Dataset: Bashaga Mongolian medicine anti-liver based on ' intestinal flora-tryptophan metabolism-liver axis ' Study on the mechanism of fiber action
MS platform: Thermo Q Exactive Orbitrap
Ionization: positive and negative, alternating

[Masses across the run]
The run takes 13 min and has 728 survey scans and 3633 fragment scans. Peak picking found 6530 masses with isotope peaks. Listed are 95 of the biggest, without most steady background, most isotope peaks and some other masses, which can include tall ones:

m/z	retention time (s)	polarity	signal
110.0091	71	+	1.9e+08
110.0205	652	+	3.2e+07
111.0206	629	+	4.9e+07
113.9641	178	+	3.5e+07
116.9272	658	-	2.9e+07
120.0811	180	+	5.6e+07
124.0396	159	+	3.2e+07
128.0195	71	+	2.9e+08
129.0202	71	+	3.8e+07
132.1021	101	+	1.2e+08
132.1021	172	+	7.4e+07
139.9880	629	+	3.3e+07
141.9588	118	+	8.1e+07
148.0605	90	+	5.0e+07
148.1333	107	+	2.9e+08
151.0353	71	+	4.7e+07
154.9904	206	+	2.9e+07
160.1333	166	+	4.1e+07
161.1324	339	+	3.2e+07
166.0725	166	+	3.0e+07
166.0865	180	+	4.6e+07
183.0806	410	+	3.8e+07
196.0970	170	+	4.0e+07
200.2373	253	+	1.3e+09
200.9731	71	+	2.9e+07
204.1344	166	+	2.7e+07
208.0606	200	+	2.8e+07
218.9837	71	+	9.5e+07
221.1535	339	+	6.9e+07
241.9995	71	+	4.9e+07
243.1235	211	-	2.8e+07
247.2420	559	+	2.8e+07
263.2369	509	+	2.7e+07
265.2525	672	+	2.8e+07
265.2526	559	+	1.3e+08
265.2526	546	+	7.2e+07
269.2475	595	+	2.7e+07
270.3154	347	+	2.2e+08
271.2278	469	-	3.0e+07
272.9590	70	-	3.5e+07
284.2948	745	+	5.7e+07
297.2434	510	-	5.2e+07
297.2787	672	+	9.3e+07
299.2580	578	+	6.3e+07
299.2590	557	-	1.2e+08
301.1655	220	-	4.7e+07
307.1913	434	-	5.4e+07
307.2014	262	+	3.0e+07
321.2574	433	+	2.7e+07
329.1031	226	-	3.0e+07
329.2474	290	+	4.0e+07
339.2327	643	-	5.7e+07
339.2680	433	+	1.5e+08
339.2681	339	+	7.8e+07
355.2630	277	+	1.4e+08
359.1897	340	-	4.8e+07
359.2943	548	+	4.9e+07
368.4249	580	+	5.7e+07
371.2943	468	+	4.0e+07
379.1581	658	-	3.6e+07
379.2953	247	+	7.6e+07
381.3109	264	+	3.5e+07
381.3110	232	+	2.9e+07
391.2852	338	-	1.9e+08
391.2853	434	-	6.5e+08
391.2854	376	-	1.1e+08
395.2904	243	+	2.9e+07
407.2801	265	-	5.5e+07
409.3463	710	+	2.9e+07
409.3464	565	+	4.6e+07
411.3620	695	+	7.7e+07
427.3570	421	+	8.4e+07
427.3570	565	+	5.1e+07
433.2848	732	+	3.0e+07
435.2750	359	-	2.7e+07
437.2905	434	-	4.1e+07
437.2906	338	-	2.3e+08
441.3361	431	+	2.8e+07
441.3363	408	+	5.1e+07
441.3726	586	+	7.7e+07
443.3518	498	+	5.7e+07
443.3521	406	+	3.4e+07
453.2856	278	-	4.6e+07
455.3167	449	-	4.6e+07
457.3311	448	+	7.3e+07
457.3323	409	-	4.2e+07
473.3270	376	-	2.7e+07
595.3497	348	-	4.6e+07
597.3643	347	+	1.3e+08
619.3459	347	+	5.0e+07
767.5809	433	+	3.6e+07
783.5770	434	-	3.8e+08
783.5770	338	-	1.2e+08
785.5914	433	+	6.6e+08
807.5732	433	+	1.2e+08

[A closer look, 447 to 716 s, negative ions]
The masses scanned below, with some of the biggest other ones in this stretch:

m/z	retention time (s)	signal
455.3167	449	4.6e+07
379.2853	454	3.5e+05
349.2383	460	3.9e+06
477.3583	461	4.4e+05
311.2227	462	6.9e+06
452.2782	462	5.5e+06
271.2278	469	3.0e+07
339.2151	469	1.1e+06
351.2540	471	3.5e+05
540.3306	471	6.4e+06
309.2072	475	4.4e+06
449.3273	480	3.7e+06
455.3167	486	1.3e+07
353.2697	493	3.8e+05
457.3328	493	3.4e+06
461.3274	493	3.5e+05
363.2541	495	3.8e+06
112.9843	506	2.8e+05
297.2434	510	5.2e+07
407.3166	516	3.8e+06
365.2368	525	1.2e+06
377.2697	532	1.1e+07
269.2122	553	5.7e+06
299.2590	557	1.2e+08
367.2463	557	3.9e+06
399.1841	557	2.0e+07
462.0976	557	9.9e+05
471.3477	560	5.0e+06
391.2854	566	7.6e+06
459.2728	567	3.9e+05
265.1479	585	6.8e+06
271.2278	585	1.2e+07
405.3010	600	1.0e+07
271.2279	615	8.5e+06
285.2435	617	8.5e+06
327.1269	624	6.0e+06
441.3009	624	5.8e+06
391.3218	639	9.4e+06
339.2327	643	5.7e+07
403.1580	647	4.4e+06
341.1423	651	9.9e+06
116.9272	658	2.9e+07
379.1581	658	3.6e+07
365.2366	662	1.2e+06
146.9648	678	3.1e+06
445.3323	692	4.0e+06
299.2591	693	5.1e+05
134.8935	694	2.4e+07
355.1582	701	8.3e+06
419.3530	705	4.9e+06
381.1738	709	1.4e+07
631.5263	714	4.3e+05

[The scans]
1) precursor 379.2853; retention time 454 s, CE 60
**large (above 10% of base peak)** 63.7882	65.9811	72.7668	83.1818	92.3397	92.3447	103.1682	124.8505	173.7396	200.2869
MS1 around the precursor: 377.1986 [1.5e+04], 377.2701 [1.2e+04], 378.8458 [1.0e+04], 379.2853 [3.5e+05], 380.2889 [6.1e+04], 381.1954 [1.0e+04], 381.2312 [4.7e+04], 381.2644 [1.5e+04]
Best ion formula, uncertain: C23H39O4-. This scan alone may not settle the call. Much of the strong signal is not assigned to this ion.

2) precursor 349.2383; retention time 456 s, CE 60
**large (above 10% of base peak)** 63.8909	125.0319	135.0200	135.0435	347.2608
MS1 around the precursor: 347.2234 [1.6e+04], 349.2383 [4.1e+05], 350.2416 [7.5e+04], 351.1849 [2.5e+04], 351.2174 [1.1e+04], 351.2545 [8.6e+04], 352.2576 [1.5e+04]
Best ion formula, uncertain: C21H33O4-. Much of the strong signal is not assigned to this ion.

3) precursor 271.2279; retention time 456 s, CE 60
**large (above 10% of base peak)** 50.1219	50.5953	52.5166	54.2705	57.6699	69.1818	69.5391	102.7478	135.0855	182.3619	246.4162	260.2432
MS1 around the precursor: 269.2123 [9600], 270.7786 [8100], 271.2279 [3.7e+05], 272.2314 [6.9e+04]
Best ion formula, uncertain: C16H31O3-. This scan alone may not settle the call. Much of the strong signal is not assigned to this ion.

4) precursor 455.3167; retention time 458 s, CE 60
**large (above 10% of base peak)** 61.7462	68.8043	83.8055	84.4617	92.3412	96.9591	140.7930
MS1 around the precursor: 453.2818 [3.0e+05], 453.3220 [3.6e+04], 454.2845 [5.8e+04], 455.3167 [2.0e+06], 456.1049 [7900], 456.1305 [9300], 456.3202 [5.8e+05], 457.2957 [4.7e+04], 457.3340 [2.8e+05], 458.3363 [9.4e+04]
Best ion formula, uncertain: C29H43O4-. This scan alone may not settle the call. Much of the strong signal is not assigned to this ion.

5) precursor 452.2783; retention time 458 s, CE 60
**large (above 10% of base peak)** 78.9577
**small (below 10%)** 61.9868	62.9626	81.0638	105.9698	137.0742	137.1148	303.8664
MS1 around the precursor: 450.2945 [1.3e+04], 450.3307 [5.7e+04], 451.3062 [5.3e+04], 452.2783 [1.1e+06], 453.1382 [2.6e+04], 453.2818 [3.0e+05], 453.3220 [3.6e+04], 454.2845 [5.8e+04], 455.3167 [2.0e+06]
Best ion formula, uncertain: C21H43NO7P-.

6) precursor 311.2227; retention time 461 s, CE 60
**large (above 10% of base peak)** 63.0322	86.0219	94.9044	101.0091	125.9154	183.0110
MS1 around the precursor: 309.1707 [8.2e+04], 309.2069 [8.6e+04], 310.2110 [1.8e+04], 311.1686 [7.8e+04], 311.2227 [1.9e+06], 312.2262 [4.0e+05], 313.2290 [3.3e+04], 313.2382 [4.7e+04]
Best ion formula, uncertain: C18H31O4-. Much of the strong signal is not assigned to this ion.

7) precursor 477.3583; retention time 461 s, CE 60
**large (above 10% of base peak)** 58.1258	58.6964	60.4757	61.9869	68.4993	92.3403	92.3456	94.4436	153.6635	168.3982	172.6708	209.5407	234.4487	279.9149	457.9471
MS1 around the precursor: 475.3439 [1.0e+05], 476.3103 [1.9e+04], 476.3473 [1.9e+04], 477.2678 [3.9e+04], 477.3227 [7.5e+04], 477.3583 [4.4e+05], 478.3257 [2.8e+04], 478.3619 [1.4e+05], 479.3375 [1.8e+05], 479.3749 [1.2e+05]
Best ion formula, uncertain: C29H49O5-. Much of the strong signal is not assigned to this ion.

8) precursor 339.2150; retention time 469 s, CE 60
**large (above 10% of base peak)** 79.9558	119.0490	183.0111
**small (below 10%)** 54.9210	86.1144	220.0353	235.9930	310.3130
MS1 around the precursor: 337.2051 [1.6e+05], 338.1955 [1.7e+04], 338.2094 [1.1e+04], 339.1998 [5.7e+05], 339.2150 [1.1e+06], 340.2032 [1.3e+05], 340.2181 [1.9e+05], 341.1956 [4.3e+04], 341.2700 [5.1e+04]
Best ion formula, uncertain: C17H32NaO5-. Another ion of the same compound would help confirm this. Much of the strong signal is not assigned to this ion.

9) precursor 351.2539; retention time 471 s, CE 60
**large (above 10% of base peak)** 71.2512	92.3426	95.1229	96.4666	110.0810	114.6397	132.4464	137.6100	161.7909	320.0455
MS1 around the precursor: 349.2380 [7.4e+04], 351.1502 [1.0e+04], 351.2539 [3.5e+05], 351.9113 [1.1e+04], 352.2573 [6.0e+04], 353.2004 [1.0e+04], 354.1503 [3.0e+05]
Best ion formula, uncertain: C21H35O4-. Much of the strong signal is not assigned to this ion.

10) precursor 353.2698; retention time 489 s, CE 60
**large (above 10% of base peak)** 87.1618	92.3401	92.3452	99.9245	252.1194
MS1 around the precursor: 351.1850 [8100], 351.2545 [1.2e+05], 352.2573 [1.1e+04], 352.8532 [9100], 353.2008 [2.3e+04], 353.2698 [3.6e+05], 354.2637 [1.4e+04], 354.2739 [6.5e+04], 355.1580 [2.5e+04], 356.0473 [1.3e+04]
Best ion formula, uncertain: C21H37O4-. This scan alone may not settle the call. Much of the strong signal is not assigned to this ion.

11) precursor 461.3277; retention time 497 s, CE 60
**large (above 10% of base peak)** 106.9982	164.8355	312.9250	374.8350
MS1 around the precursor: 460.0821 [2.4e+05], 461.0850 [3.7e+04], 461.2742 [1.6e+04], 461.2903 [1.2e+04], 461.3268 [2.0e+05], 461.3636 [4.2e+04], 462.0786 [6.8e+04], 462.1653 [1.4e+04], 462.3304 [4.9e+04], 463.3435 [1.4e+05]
Best ion formula, uncertain: C28H45O5-. Much of the strong signal is not assigned to this ion.

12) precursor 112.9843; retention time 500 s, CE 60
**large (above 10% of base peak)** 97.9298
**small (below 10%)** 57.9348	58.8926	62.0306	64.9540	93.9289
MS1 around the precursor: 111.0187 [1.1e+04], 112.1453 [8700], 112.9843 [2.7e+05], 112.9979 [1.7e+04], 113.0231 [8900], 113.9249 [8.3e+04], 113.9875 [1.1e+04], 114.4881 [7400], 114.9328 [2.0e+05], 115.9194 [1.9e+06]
Likely inorganic or metal-containing ion.

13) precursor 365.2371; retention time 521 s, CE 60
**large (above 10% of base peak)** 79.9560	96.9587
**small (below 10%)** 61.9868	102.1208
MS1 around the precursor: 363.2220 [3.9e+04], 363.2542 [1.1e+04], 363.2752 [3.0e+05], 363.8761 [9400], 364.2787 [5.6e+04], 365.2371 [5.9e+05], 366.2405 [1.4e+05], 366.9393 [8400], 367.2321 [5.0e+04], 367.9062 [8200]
Composition C18H37O5S-; not identified further.

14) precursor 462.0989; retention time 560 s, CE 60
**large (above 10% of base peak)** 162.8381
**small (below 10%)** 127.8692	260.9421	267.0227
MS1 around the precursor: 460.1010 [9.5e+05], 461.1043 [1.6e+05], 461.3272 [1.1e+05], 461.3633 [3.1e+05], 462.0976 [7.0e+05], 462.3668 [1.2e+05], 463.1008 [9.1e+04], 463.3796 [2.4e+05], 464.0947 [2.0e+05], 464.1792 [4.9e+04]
Likely inorganic or metal-containing ion.

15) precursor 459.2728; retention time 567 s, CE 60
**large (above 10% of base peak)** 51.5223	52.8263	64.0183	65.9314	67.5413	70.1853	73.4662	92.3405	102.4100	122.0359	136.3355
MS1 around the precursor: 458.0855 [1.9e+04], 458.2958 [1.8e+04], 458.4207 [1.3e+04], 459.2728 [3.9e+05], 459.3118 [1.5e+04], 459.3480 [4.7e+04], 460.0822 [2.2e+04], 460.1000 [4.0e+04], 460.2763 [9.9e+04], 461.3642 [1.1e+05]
Best ion formula, uncertain: C25H40NaO6-. Another ion of the same compound would help confirm this. Much of the strong signal is not assigned to this ion.

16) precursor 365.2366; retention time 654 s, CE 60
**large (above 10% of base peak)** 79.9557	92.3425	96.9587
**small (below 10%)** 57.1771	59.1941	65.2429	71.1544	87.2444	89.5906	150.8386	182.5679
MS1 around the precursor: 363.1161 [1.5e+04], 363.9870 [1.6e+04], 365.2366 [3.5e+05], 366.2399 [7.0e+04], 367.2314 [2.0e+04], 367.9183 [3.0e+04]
Best ion formula, uncertain: C18H37O5S-.

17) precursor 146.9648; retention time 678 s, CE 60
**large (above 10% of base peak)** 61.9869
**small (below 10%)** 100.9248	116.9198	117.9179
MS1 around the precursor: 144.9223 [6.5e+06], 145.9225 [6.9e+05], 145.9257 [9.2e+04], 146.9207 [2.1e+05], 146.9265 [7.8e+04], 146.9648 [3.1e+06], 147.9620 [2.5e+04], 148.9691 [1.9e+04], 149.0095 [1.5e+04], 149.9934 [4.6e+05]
Likely inorganic or metal-containing ion.

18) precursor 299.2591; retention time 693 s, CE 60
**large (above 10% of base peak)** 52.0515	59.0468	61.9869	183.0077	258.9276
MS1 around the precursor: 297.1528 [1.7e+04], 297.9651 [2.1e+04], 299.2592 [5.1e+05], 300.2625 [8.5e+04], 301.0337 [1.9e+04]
Best ion formula, uncertain: C18H35O3-. Much of the strong signal is not assigned to this ion.

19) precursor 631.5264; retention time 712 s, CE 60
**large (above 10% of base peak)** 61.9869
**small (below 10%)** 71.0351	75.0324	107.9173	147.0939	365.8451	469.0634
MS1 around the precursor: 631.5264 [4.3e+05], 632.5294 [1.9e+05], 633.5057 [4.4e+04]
Likely inorganic or metal-containing ion.

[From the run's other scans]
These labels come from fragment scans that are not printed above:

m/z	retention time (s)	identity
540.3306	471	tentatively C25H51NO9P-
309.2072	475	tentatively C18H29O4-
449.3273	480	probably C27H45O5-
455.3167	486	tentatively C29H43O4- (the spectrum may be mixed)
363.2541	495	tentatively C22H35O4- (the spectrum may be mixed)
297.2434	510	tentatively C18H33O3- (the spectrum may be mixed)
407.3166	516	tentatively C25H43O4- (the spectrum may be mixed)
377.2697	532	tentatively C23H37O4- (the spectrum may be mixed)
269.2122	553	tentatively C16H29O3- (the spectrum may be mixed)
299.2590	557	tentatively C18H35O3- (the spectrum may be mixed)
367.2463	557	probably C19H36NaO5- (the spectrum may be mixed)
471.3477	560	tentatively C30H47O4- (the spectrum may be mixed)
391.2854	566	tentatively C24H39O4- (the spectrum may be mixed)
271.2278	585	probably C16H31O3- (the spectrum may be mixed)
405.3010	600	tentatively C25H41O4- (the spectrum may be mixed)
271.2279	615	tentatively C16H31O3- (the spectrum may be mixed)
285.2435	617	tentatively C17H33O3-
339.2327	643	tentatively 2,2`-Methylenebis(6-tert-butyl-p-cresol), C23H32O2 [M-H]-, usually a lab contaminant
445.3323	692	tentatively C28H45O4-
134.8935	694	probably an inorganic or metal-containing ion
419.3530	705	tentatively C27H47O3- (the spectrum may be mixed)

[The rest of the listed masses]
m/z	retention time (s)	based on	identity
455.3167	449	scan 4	tentatively C29H43O4- (the spectrum may be mixed)
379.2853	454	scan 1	tentatively C23H39O4- (the spectrum may be mixed)
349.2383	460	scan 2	tentatively C21H33O4- (the spectrum may be mixed)
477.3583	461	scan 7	tentatively C29H49O5- (the spectrum may be mixed)
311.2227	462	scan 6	tentatively C18H31O4- (the spectrum may be mixed)
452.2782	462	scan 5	tentatively C21H43NO7P-
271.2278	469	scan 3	tentatively C16H31O3- (the spectrum may be mixed)
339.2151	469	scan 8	tentatively C17H32NaO5- (the spectrum may be mixed)
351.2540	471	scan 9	tentatively C21H35O4- (the spectrum may be mixed)
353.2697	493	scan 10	tentatively C21H37O4- (the spectrum may be mixed)
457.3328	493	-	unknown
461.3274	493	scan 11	tentatively C28H45O5- (the spectrum may be mixed)
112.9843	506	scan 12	probably an inorganic or metal-containing ion
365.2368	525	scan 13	probably C18H37O5S-
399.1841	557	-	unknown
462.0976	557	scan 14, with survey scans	probably an isotope peak of 460.1007
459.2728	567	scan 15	tentatively C25H40NaO6- (the spectrum may be mixed)
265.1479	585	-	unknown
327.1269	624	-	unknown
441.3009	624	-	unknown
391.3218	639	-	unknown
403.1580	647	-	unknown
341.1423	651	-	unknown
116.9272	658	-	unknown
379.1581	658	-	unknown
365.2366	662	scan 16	tentatively C18H37O5S-
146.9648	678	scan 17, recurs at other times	probably an inorganic or metal-containing ion (perhaps background, or a peak's tail)
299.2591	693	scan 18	tentatively C18H35O3- (the spectrum may be mixed)
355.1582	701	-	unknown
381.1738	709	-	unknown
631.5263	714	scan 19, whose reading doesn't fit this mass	unknown